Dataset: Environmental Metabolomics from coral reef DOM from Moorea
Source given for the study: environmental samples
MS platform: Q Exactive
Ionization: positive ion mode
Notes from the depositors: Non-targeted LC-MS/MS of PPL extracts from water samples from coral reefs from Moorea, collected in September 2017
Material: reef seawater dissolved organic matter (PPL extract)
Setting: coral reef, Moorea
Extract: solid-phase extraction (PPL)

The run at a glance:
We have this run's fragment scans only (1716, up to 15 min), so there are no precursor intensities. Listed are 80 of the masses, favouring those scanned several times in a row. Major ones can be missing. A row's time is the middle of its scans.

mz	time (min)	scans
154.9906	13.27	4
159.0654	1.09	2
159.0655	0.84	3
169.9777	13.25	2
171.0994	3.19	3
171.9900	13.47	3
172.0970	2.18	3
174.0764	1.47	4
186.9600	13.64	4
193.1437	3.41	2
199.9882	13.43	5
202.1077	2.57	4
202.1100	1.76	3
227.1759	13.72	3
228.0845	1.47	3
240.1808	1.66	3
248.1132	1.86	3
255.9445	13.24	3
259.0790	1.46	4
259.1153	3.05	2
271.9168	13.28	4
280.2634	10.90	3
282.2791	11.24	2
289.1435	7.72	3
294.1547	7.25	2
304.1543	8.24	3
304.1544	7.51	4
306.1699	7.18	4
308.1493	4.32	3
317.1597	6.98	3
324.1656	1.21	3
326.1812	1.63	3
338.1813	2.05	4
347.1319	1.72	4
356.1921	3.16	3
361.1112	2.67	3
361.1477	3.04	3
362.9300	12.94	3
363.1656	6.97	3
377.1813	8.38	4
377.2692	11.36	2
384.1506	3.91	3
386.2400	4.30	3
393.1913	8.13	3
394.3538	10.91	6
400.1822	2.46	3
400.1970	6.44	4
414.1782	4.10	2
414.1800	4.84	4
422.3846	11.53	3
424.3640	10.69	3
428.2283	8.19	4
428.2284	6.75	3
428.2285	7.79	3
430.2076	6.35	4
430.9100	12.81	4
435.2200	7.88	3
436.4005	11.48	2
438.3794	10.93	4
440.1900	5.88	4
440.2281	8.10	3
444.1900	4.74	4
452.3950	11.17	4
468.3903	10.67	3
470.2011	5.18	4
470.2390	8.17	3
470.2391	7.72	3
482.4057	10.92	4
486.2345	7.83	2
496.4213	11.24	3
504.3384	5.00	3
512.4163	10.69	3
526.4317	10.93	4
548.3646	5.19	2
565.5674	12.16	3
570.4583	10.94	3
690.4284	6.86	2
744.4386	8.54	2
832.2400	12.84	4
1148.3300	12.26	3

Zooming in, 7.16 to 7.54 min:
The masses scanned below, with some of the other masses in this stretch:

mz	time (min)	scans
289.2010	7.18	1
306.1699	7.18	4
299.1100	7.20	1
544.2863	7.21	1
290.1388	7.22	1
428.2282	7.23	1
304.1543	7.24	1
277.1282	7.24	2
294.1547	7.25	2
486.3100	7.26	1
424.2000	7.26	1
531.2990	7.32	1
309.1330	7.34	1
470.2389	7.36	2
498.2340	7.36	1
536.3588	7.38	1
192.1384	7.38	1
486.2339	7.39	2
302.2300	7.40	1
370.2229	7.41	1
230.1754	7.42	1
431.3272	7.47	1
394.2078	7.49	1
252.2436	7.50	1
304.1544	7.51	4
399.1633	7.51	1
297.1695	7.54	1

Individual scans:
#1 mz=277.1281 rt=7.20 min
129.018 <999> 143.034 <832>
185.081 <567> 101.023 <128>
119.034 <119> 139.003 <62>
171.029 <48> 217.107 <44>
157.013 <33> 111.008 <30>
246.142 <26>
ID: [M+H]+ of C12H20O7; best candidate, uncertain: CCCCOC(=O)CC(O)(CC(=O)OC)C(=O)OC. Confidence 0.50.
Possible structures for C12H20O7 [M+H]+ (probability): 50% CCCCOC(=O)CC(O)(CC(=O)OC)C(=O)OC; 50% not listed
Annotated peaks: m/z 217.107 C10H17O5+; m/z 185.081 C9H13O4+; m/z 143.034 C6H7O4+; m/z 129.018 C5H5O4+; m/z 119.034 C4H7O4+; m/z 101.023 C4H5O3+

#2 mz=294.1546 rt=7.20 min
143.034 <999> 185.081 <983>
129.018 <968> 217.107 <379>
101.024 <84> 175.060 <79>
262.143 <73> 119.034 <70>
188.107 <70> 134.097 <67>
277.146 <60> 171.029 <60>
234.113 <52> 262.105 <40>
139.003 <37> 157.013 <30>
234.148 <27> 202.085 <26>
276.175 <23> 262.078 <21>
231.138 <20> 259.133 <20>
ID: Comes out with scan 1, and together they fit one molecule, C12H20O7, as [M+H]+ there and [M+NH4]+ here. [M+NH4]+ of C12H20O7; best candidate, uncertain: CCCCOC(=O)CC(O)(CC(=O)OC)C(=O)OC. Confidence 0.64.
Possible structures for C12H20O7 [M+NH4]+ (probability): 64% CCCCOC(=O)CC(O)(CC(=O)OC)C(=O)OC; 36% not listed
Annotated peaks: m/z 217.107 C10H17O5+; m/z 185.081 C9H13O4+; m/z 175.060 C7H11O5+; m/z 143.034 C6H7O4+; m/z 129.018 C5H5O4+; m/z 119.034 C4H7O4+; m/z 101.024 C4H5O3+

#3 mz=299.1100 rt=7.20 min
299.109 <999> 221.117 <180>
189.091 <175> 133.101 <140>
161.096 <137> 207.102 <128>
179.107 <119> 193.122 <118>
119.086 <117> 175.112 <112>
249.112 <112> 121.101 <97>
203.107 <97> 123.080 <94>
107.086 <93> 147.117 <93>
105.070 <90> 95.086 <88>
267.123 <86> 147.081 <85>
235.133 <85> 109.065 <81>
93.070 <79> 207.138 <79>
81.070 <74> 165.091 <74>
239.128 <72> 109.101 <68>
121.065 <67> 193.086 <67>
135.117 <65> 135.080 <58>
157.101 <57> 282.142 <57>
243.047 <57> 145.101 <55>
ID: Comes out with scan 1, and together they fit one molecule, C12H20O7, as [M+H]+ there and [M+Na]+ here. The ion is then C12H20NaO7+.
Annotated peaks: m/z 299.109 C12H20NaO7+ precursor; m/z 243.047 C8H12NaO7+; m/z 207.102 C12H15O3+; m/z 193.086 C11H13O3+; m/z 179.107 C11H15O2+; m/z 165.091 C10H13O2+; m/z 161.096 C11H13O+; m/z 157.101 C12H13+; m/z 147.117 C11H15+; m/z 147.081 C10H11O+; m/z 145.101 C11H13+; m/z 135.117 C10H15+; m/z 135.080 C9H11O+; m/z 133.101 C10H13+; m/z 123.080 C8H11O+; m/z 121.101 C9H13+; m/z 121.065 C8H9O+; m/z 119.086 C9H11+; m/z 109.101 C8H13+; m/z 109.065 C7H9O+; m/z 107.086 C8H11+; m/z 105.070 C8H9+; m/z 95.086 C7H11+; m/z 93.070 C7H9+; m/z 81.070 C6H9+

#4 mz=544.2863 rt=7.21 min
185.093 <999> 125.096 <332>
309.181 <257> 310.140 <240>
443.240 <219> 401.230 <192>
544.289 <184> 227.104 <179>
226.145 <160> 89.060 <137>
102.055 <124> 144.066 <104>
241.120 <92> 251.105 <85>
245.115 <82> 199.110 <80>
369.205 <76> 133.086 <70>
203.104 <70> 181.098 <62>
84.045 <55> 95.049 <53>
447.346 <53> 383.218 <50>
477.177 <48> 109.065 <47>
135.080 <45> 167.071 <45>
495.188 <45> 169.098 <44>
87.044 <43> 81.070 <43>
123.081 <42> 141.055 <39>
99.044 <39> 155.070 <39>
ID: Small ions: 144.066 C6H10NO3+, 133.086 C6H13O3+, 125.096 C8H13O+, 102.055 C4H8NO2+, 95.049 C6H7O+, 89.060 C4H9O2+, 84.045 C4H6NO+. Formula: undetermined. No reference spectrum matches.

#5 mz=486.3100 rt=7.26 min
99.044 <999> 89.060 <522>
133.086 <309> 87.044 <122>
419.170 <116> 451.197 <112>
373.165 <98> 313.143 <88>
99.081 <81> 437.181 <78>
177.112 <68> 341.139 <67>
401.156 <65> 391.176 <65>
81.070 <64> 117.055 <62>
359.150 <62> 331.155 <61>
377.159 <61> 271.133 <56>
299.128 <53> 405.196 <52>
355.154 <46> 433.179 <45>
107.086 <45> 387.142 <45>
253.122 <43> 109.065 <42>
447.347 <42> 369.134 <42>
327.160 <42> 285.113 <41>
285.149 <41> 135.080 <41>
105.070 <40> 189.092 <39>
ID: Small ions: 133.086 C6H13O3+, 117.055 C5H9O3+, 99.081 C6H11O+, 99.044 C5H7O2+, 89.060 C4H9O2+, 87.044 C4H7O2+, 81.070 C6H9+. Formula: undetermined. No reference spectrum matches.

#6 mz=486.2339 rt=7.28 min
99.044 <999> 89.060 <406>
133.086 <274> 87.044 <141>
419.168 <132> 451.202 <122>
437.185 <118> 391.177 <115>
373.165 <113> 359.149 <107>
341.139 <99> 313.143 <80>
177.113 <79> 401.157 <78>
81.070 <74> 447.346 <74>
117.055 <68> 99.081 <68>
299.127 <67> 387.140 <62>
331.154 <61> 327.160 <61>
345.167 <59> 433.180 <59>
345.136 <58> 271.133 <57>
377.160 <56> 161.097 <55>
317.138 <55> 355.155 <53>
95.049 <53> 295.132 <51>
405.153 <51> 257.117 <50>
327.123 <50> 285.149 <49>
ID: C23H36NO10+; most likely C23H32O10 as [M+NH4]+. No structure assigned. Confidence 0.86.
Annotated peaks: m/z 405.153 C21H25O8+; m/z 391.177 C21H27O7+; m/z 377.160 C20H25O7+; m/z 373.165 C21H25O6+; m/z 359.149 C20H23O6+; m/z 355.155 C21H23O5+; m/z 341.139 C20H21O5+; m/z 327.160 C20H23O4+; m/z 257.117 C16H17O3+; m/z 177.113 C8H17O4+; m/z 161.097 C11H13O+; m/z 133.086 C6H13O3+; m/z 117.055 C5H9O3+; m/z 99.081 C6H11O+; m/z 99.044 C5H7O2+; m/z 95.049 C6H7O+; m/z 89.060 C4H9O2+; m/z 87.044 C4H7O2+; m/z 81.070 C6H9+

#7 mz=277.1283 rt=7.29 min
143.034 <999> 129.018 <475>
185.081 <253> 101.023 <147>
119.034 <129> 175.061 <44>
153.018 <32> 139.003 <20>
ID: [M+H]+ of C12H20O7; best candidate, uncertain: CCCCOC(=O)CC(O)(CC(=O)OC)C(=O)OC. Confidence 0.50.
Possible structures for C12H20O7 [M+H]+ (probability): 50% CCCCOC(=O)CC(O)(CC(=O)OC)C(=O)OC; 50% not listed
Annotated peaks: m/z 185.081 C9H13O4+; m/z 175.061 C7H11O5+; m/z 143.034 C6H7O4+; m/z 129.018 C5H5O4+; m/z 119.034 C4H7O4+; m/z 101.023 C4H5O3+

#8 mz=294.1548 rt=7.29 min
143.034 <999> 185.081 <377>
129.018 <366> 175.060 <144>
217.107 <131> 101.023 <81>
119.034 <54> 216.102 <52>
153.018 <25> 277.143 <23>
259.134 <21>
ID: Elutes with scan 1, and the two masses fit one molecule, C12H20O7, as [M+H]+ there and [M+NH4]+ here. [M+NH4]+ of C12H20O7; best candidate, uncertain: CCCCOC(=O)CC(O)(CC(=O)OC)C(=O)OC. Confidence 0.64. Likely class: Carboxylic acids and derivatives.
Possible structures for C12H20O7 [M+NH4]+ (probability): 64% CCCCOC(=O)CC(O)(CC(=O)OC)C(=O)OC; 36% not listed
Annotated peaks: m/z 217.107 C10H17O5+; m/z 185.081 C9H13O4+; m/z 175.060 C7H11O5+; m/z 143.034 C6H7O4+; m/z 129.018 C5H5O4+; m/z 119.034 C4H7O4+; m/z 101.023 C4H5O3+

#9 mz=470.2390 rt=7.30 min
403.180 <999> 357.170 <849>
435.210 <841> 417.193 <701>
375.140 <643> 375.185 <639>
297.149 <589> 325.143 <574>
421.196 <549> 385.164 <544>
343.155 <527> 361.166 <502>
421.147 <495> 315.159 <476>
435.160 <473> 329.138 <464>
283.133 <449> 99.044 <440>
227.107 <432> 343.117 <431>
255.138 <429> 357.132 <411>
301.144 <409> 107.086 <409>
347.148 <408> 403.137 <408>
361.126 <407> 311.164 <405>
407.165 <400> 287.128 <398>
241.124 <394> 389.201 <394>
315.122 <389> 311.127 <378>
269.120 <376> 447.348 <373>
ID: C23H36NO9+; most likely C23H32O9 as [M+NH4]+. No structure assigned.

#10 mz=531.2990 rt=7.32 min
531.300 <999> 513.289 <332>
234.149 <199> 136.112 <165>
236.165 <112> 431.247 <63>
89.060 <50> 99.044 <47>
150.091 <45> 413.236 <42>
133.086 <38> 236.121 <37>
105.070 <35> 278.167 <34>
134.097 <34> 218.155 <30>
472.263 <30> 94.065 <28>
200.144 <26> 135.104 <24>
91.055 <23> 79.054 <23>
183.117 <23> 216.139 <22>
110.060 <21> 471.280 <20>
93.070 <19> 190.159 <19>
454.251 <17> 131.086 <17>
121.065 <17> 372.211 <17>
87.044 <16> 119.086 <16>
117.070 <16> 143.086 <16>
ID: Precursor loses H2O to 513.289. Small ions: 150.091 C9H12NO+, 136.112 C9H14N+, 134.097 C9H12N+, 133.086 C6H13O3+, 131.086 C10H11+, 121.065 C8H9O+, 110.060 C6H8NO+, 105.070 C8H9+, 99.044 C5H7O2+, 94.065 C6H8N+, 93.070 C7H9+, 91.055 C7H7+, 89.060 C4H9O2+, 79.054 C6H7+. Formula: undetermined. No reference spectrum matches.

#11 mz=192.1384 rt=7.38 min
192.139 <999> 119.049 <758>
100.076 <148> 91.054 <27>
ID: [M+H]+ of C12H17NO; best candidate, uncertain: DEET, CCN(CC)C(=O)c1cccc(C)c1. Confidence 0.52.
Possible structures for C12H17NO [M+H]+ (probability): 52% DEET, CCN(CC)C(=O)c1cccc(C)c1; 48% not listed
Annotated peaks: m/z 192.139 C12H18NO+ precursor; m/z 119.049 C8H7O+; m/z 100.076 C5H10NO+

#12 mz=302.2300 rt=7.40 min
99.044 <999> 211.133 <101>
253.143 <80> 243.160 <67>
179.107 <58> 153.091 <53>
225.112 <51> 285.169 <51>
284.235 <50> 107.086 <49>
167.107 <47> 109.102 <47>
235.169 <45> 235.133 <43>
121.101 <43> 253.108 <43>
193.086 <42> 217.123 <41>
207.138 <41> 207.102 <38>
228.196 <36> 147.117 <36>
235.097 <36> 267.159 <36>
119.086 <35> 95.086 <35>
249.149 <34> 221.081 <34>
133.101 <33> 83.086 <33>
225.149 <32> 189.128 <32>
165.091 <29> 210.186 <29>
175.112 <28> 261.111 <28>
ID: Small ions: 99.044 C5H7O2+. Formula: undetermined. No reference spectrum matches.

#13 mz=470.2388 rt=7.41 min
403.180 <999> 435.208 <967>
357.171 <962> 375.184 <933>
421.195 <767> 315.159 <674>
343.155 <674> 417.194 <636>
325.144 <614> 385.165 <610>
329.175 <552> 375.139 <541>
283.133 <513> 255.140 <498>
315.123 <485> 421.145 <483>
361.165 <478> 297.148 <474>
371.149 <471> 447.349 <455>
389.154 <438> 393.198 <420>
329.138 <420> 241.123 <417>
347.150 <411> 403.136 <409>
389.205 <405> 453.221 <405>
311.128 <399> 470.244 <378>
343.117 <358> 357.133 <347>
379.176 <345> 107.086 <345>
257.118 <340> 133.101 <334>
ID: The ion is C23H36NO9+.

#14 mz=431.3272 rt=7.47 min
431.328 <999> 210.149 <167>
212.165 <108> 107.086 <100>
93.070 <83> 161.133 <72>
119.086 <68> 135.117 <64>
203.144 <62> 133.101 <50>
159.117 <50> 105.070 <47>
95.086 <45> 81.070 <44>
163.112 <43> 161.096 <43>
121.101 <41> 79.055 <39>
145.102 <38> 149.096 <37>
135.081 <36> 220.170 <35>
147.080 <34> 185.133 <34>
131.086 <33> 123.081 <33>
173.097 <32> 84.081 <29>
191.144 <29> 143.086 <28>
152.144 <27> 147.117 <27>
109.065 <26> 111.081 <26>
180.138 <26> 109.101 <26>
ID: C26H43N2O3+; most likely C26H42N2O3 as [M+H]+. No structure assigned. Confidence 0.89.
Annotated peaks: m/z 431.328 C26H43N2O3+ precursor; m/z 220.170 C14H22NO+; m/z 212.165 C12H22NO2+; m/z 210.149 C12H20NO2+; m/z 203.144 C14H19O+; m/z 191.144 C13H19O+; m/z 185.133 C14H17+; m/z 180.138 C11H18NO+; m/z 173.097 C12H13O+; m/z 163.112 C11H15O+; m/z 161.133 C12H17+; m/z 161.096 C11H13O+; m/z 159.117 C12H15+; m/z 152.144 C10H18N+; m/z 149.096 C10H13O+; m/z 147.117 C11H15+; m/z 147.080 C10H11O+; m/z 145.102 C11H13+; m/z 143.086 C11H11+; m/z 135.117 C10H15+; m/z 135.081 C9H11O+; m/z 133.101 C10H13+; m/z 131.086 C10H11+; m/z 123.081 C8H11O+; m/z 121.101 C9H13+; m/z 119.086 C9H11+; m/z 111.081 C7H11O+; m/z 109.101 C8H13+; m/z 109.065 C7H9O+; m/z 107.086 C8H11+; m/z 105.070 C8H9+; m/z 95.086 C7H11+; m/z 93.070 C7H9+; m/z 84.081 C5H10N+; m/z 81.070 C6H9+; m/z 79.055 C6H7+

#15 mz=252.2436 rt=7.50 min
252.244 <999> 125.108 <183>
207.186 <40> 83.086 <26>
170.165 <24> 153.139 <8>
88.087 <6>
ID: [M+H]+ of C15H29N3; best candidate, uncertain: 2,3-dicyclohexyl-1,1-dimethylguanidine, CN(C)C(=NC1CCCCC1)NC1CCCCC1. Confidence 0.51. Likely class: Organonitrogen compounds.
Possible structures for C15H29N3 [M+H]+ (probability): 51% 2,3-dicyclohexyl-1,1-dimethylguanidine, CN(C)C(=NC1CCCCC1)NC1CCCCC1; 49% not listed
Annotated peaks: m/z 252.244 C15H30N3+ precursor; m/z 207.186 C13H23N2+; m/z 170.165 C9H20N3+; m/z 153.139 C9H17N2+; m/z 125.108 C7H13N2+; m/z 83.086 C6H11+

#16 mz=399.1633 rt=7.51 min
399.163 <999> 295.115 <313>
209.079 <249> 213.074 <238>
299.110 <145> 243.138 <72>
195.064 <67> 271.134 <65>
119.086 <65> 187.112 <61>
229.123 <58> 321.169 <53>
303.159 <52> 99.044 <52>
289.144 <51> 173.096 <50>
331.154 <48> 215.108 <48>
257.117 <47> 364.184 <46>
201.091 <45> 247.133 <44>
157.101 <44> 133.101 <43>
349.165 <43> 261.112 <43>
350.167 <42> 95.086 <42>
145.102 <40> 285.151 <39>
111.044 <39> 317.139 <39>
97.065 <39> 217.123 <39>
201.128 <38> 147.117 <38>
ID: Tentative composition C17H28NaO9+. Confidence 0.72.
Annotated peaks: m/z 399.163 C17H28NaO9+ precursor; m/z 299.110 C12H20NaO7+; m/z 295.115 C13H20NaO6+; m/z 261.112 C15H17O4+; m/z 257.117 C16H17O3+; m/z 247.133 C15H19O3+; m/z 243.138 C16H19O2+; m/z 229.123 C15H17O2+; m/z 217.123 C14H17O2+; m/z 213.074 C8H14NaO5+; m/z 209.079 C9H14NaO4+; m/z 201.128 C14H17O+; m/z 201.091 C13H13O2+; m/z 195.064 C8H12NaO4+; m/z 187.112 C13H15O+; m/z 173.096 C12H13O+; m/z 157.101 C12H13+; m/z 147.117 C11H15+; m/z 145.102 C11H13+; m/z 133.101 C10H13+; m/z 119.086 C9H11+; m/z 111.044 C6H7O2+; m/z 99.044 C5H7O2+; m/z 97.065 C6H9O+; m/z 95.086 C7H11+

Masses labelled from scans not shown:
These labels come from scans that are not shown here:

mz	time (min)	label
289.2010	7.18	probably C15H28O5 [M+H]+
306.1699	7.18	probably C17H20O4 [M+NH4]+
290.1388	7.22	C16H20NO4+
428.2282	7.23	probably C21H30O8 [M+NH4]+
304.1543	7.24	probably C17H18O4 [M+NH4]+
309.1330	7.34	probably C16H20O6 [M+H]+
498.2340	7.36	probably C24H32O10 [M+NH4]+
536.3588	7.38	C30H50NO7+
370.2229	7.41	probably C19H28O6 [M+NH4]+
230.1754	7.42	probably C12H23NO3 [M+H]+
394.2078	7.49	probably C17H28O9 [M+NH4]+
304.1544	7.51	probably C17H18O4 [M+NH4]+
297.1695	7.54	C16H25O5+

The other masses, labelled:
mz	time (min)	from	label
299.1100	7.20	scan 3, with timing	probably [M+Na]+ of the molecule that gives 277.1282 (tentatively CCCCOC(=O)CC(O)(CC(=O)OC)C(=O)OC), usually a lab contaminant
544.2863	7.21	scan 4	unknown
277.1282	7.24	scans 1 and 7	tentatively CCCCOC(=O)CC(O)(CC(=O)OC)C(=O)OC, C12H20O7 [M+H]+, usually a lab contaminant
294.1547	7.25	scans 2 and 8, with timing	probably [M+NH4]+ of the molecule that gives 277.1282 (tentatively CCCCOC(=O)CC(O)(CC(=O)OC)C(=O)OC), usually a lab contaminant
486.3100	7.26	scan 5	unknown
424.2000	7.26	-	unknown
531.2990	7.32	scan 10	unknown
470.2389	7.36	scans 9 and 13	probably C23H32O9 [M+NH4]+
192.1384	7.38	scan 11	tentatively DEET, C12H17NO [M+H]+
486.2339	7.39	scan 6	probably C23H32O10 [M+NH4]+
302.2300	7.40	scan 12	unknown
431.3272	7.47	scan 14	probably C26H42N2O3 [M+H]+
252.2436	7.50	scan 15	tentatively 2,3-dicyclohexyl-1,1-dimethylguanidine, C15H29N3 [M+H]+, usually a lab contaminant
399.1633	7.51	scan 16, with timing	probably [M+Na]+ of the molecule that gives 394.2078 (C17H28O9)

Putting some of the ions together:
- At 7.24 min, 3 masses probably come from one molecule, tentatively CCCCOC(=O)CC(O)(CC(=O)OC)C(=O)OC (C12H20O7), usually a lab contaminant: 277.1282 [M+H]+, 299.1100 [M+Na]+ and 294.1547 [M+NH4]+.
- At 7.49 min, 2 masses probably come from one molecule, C17H28O9: 394.2078 [M+NH4]+ and 399.1633 [M+Na]+.